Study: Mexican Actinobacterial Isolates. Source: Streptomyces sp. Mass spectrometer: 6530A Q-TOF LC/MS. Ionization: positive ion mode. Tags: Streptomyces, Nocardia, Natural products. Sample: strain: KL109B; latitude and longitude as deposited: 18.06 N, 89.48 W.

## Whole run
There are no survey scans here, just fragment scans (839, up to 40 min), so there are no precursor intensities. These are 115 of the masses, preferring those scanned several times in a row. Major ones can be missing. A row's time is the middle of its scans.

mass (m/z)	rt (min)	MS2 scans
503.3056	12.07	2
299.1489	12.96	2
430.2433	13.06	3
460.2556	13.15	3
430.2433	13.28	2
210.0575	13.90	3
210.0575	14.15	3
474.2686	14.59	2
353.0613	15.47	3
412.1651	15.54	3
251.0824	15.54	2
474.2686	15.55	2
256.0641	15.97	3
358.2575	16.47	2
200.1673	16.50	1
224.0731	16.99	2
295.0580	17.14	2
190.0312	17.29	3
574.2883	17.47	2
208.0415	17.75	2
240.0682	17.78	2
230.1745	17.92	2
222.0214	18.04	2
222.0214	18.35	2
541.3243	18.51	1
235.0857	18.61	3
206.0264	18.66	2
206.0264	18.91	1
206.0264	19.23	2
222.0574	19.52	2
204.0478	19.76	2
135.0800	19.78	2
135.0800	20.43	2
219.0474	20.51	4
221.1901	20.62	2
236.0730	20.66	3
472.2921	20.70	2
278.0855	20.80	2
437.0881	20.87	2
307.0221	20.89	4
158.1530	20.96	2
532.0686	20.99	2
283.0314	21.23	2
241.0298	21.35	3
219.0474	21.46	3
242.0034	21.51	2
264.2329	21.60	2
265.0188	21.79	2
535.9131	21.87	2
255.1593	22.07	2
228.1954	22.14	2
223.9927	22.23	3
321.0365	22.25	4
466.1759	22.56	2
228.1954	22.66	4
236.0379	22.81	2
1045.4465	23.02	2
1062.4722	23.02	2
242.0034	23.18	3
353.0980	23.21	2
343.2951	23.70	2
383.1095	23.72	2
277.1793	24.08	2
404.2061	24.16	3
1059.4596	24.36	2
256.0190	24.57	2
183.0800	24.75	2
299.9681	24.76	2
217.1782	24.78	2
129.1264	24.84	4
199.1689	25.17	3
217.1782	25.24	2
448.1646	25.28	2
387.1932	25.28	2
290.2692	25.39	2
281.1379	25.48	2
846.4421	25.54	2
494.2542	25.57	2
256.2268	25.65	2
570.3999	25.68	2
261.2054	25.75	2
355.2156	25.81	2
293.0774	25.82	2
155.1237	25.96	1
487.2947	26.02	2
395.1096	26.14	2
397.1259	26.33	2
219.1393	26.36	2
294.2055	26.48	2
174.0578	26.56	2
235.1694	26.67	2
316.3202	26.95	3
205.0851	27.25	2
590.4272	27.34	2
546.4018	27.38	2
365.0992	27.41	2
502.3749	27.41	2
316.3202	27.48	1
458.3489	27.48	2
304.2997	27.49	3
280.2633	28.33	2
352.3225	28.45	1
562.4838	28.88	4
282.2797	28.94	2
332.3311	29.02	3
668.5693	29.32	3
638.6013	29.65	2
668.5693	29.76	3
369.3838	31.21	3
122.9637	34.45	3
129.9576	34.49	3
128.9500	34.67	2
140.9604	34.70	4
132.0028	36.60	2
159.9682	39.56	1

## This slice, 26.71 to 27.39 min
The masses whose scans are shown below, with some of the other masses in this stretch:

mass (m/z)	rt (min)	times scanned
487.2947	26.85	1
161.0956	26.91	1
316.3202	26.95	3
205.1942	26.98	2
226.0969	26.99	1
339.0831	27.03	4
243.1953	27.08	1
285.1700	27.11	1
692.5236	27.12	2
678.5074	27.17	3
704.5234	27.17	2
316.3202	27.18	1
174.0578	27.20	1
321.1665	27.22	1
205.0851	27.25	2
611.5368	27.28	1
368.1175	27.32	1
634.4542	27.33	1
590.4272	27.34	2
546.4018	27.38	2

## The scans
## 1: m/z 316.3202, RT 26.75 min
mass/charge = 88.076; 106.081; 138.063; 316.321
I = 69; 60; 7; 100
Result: Ion formula C19H42NO2+; adduct and structure open. This scan alone may not settle the call.

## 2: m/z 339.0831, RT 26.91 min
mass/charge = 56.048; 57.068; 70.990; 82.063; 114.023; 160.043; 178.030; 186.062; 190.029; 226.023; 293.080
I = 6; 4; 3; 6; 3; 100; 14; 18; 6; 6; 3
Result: Tentatively Pyochelin Methyl Ester, COC(=O)C1CSC(C2CSC(c3ccccc3O)=N2)N1C or a related isomer (C15H18N2O3S2, [M+H]+). This scan alone may not settle the call.
Chance of each structure for C15H18N2O3S2 [M+H]+: Thiazostatin B, CN1C(C2CSC(c3ccccc3O)=N2)SCC1(C)C(=O)O, p=17% | Pyochelin Methyl Ester, COC(=O)C1CSC(C2CSC(c3ccccc3O)=N2)N1C, p=17% | other, p=66%

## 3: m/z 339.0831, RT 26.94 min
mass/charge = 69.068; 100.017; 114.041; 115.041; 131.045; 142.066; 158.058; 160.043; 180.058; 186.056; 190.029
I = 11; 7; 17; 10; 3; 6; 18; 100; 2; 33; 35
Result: Peaks explained: 160.043 C6H10NO2S+, 158.058 C10H8NO+, 142.066 C10H8N+. Ion C15H19N2O3S2+, likely [M+H]+ of C15H18N2O3S2; structure open. Likely class: Carboxylic acids and derivatives.

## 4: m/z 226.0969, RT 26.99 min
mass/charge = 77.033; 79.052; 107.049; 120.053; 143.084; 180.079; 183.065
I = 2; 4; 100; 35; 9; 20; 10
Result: Fragment formulas: 143.084 C11H11+, 107.049 C7H7O+. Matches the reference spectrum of Drometrizole. Formula C13H11N3O, ion [M+H]+, structure Cc1ccc(O)c(-n2nc3ccccc3n2)c1. A positional isomer or stereoisomer could give the same spectrum.

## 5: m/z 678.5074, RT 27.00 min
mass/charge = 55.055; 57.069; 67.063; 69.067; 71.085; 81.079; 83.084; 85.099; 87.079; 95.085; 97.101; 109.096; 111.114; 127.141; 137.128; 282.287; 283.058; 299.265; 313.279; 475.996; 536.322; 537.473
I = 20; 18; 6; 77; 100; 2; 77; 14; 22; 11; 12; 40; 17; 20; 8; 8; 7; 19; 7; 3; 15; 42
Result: Best ion formula, uncertain: C36H73NO8P+. Likely class: Glycerophospholipids.

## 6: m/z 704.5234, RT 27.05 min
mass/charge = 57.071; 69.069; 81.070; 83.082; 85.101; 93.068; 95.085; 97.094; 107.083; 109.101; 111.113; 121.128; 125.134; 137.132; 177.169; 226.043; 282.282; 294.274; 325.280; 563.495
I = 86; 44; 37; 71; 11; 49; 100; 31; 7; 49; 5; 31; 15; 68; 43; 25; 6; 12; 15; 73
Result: Assigned ions: 137.132 C10H17+, 109.101 C8H13+, 95.085 C7H11+, 93.068 C7H9+, 69.069 C5H9+, 57.071 C4H9+. PE 33:1, C38H74NO8P, [M+H]+; phosphatidylethanolamine by its class-specific fragments. Only the total of carbons and double bonds is known.

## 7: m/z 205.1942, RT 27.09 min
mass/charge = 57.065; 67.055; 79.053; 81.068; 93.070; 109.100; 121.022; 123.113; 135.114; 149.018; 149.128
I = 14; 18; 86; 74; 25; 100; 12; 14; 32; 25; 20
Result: Assigned ions: 109.100 C8H13+, 93.070 C7H9+, 81.068 C6H9+, 79.053 C6H7+. Ion formula C15H25+; adduct and structure open.

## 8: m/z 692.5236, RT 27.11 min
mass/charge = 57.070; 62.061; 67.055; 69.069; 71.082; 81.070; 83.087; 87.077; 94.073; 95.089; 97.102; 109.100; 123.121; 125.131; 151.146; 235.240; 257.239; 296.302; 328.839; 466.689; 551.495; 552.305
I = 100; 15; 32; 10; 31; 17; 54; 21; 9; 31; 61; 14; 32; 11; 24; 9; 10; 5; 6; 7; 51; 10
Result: Fragment formulas: 97.102 C7H13+, 83.087 C6H11+, 81.070 C6H9+, 67.055 C5H7+, 62.061 C2H8NO+, 57.070 C4H9+. PE 32:0, C37H74NO8P, [M+H]+; phosphatidylethanolamine by its class-specific fragments. Only the total of carbons and double bonds is known.

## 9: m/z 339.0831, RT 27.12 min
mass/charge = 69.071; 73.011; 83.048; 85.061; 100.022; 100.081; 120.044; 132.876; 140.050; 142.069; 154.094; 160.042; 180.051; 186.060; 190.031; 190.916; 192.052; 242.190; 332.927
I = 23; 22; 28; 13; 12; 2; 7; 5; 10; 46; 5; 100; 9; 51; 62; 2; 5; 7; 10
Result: Assigned ions: 190.031 C10H8NOS+, 160.042 C6H10NO2S+, 142.069 C7H12NS+, 83.048 C5H7O+. Tentatively Pyochelin Methyl Ester, COC(=O)C1CSC(C2CSC(c3ccccc3O)=N2)N1C (C15H18N2O3S2, [M+H]+).
Chance of each structure for C15H18N2O3S2 [M+H]+: Pyochelin Methyl Ester, COC(=O)C1CSC(C2CSC(c3ccccc3O)=N2)N1C, p=57% | Thiazostatin B, CN1C(C2CSC(c3ccccc3O)=N2)SCC1(C)C(=O)O, p=27% | CCN1C(C(=O)O)CSC1C1CSC(c2ccccc2O)=N1, p=5% | other, p=11%

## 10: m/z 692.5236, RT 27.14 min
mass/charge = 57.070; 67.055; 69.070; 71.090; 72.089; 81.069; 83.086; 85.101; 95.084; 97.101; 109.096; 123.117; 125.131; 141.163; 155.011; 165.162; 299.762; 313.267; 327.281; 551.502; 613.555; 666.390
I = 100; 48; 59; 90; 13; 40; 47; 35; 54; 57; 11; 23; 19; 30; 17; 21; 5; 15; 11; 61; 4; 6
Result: Fragments are those of a phosphatidylethanolamine. Mass fits PE 32:0, C37H74NO8P, as [M+H]+.

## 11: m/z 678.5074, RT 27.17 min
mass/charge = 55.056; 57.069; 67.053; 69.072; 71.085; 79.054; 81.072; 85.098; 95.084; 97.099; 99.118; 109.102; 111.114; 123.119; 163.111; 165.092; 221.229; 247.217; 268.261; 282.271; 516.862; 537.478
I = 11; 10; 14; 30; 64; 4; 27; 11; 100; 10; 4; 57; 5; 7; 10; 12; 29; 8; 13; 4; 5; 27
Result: Peaks explained: 109.102 C8H13+, 95.084 C7H11+, 81.072 C6H9+, 71.085 C5H11+. Ion formula C36H73NO8P+; adduct and structure open. Likely class: Glycerophospholipids.

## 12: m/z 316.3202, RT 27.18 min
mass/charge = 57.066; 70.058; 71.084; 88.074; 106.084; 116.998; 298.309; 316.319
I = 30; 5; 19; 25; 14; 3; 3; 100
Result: Small ions: 88.074 C4H10NO+, 71.084 C5H11+.

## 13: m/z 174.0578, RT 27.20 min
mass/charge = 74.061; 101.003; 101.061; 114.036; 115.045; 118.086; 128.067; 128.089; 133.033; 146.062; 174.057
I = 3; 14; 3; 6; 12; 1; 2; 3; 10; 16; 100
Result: Reads as calcium adduct ion (CaC9H12N+).

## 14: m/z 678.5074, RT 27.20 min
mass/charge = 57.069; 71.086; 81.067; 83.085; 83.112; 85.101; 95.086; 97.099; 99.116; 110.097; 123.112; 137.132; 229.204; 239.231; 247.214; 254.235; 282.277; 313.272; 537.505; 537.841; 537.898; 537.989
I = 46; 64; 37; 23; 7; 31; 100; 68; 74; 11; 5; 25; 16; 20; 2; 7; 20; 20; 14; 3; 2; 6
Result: Assigned ions: 99.116 C7H15+, 95.086 C7H11+. Best ion formula, uncertain: C36H73NO8P+.

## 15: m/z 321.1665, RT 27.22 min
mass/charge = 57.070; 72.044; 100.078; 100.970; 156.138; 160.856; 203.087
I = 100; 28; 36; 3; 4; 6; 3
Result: Small ions: 72.044 C3H6NO+, 57.070 C4H9+.

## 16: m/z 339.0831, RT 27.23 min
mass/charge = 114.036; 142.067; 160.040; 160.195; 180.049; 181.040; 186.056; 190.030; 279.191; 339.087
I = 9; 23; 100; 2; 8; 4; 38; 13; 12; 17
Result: Tentatively Pyochelin Methyl Ester, COC(=O)C1CSC(C2CSC(c3ccccc3O)=N2)N1C (C15H18N2O3S2, [M+H]+). This scan alone may not settle the call.
Chance of each structure for C15H18N2O3S2 [M+H]+: Pyochelin Methyl Ester, COC(=O)C1CSC(C2CSC(c3ccccc3O)=N2)N1C, p=53% | Thiazostatin B, CN1C(C2CSC(c3ccccc3O)=N2)SCC1(C)C(=O)O, p=22% | CCN1C(C(=O)O)CSC1C1CSC(c2ccccc2O)=N1, p=4% | other, p=21%

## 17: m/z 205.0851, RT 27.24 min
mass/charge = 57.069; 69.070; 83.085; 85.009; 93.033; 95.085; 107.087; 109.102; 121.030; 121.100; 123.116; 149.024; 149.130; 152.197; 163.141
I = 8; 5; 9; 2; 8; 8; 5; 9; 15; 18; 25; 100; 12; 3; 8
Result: Assigned product ions: 149.024 C8H5O3+, 121.100 C9H13+, 121.030 C7H5O2+, 93.033 C6H5O+. Best ion formula, uncertain: C12H13O3+. Likely class: Benzene and substituted derivatives.

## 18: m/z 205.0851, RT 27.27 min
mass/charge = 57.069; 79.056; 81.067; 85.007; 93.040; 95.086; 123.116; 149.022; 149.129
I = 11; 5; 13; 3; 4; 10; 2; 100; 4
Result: Losses from the precursor: C4H8 to 149.022. Assigned product ions: 149.022 C8H5O3+, 57.069 C4H9+. Tentatively Monobutyl phthalate, CCCCOC(=O)c1ccccc1C(=O)O (C12H14O4, [M+H-H2O]+). Likely class: Benzene and substituted derivatives.
Chance of each structure for C12H14O4 [M+H-H2O]+: Monobutyl phthalate, CCCCOC(=O)c1ccccc1C(=O)O, p=54% | other, p=46%

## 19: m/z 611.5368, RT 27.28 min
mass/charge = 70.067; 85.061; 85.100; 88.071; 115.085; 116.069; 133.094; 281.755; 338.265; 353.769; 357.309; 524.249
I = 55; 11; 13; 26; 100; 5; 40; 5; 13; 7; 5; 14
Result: Small ions: 116.069 C5H10NO2+, 115.085 C5H11N2O+, 85.100 C6H13+.

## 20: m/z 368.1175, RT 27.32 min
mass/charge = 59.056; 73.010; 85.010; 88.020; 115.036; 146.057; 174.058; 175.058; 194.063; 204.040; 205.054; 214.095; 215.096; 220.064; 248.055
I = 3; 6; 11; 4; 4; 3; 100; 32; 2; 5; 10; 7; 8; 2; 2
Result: No confident match or formula.

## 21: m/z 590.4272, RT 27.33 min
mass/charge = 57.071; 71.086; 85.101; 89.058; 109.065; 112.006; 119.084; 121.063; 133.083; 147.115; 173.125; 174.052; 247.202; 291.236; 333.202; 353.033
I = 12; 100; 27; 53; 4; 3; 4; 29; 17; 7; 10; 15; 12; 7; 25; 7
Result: Fragment formulas: 121.063 C8H9O+, 71.086 C5H11+. Ion C31H60NO9+, likely [M+NH4]+ of C31H56O9; structure open.
Chance of each structure for C31H56O9 [M+NH4]+: CCCCCCCCCc1ccc(OCCOCCOCCOCCOCCOCCOCCOCCO)cc1, p=49% | other, p=51%

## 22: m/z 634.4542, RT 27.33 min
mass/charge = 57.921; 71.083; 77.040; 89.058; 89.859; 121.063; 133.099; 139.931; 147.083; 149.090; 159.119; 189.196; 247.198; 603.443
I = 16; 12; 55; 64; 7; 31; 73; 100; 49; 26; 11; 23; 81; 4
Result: Ion formula C33H64NO10+; adduct and structure open. This scan alone may not settle the call. Much of the strong signal is not assigned to this ion.

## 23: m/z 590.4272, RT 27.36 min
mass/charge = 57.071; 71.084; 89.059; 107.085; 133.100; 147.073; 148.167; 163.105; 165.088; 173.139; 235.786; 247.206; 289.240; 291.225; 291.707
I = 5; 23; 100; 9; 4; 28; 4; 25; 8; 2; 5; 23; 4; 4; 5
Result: Fragments: 247.206 C17H27O+, 107.085 C8H11+, 71.084 C5H11+, 57.071 C4H9+. [M+NH4]+ of C31H56O9, probably CCCCCCCCCc1ccc(OCCOCCOCCOCCOCCOCCOCCOCCO)cc1.
Chance of each structure for C31H56O9 [M+NH4]+: CCCCCCCCCc1ccc(OCCOCCOCCOCCOCCOCCOCCOCCO)cc1, p=72% | other, p=28%

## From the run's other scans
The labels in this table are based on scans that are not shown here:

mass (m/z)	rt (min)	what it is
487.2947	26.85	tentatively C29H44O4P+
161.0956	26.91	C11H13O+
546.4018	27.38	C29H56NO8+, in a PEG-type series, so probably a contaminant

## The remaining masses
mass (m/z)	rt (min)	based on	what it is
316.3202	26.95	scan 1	probably C19H42NO2+
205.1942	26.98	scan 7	C15H25+
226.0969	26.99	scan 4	putatively Drometrizole, C13H11N3O [M+H]+, usually a lab contaminant
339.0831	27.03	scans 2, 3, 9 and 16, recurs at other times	tentatively Pyochelin Methyl Ester or an isomer, C15H18N2O3S2 [M+H]+ (perhaps background, or a peak's tail)
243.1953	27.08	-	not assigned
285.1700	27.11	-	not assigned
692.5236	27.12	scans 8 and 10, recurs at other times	PE 32:0, C37H74NO8P [M+H]+ (perhaps background, or a peak's tail)
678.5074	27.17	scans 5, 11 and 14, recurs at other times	tentatively C36H73NO8P+ (perhaps background, or a peak's tail)
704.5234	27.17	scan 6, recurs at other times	PE 33:1, C38H74NO8P [M+H]+ (perhaps background, or a peak's tail)
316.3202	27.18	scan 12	not assigned
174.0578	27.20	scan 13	probably a calcium adduct ion
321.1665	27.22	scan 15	not assigned
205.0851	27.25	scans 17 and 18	tentatively Monobutyl phthalate, C12H14O4 [M+H-H2O]+, usually a lab contaminant
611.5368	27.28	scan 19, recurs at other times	not assigned (perhaps background, or a peak's tail)
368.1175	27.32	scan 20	not assigned
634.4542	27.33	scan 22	probably C33H64NO10+ (the spectrum may be mixed), in a PEG-type series, so probably a contaminant
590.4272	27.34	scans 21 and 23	likely CCCCCCCCCc1ccc(OCCOCCOCCOCCOCCOCCOCCOCCO)cc1, C31H56O9 [M+NH4]+, usually a lab contaminant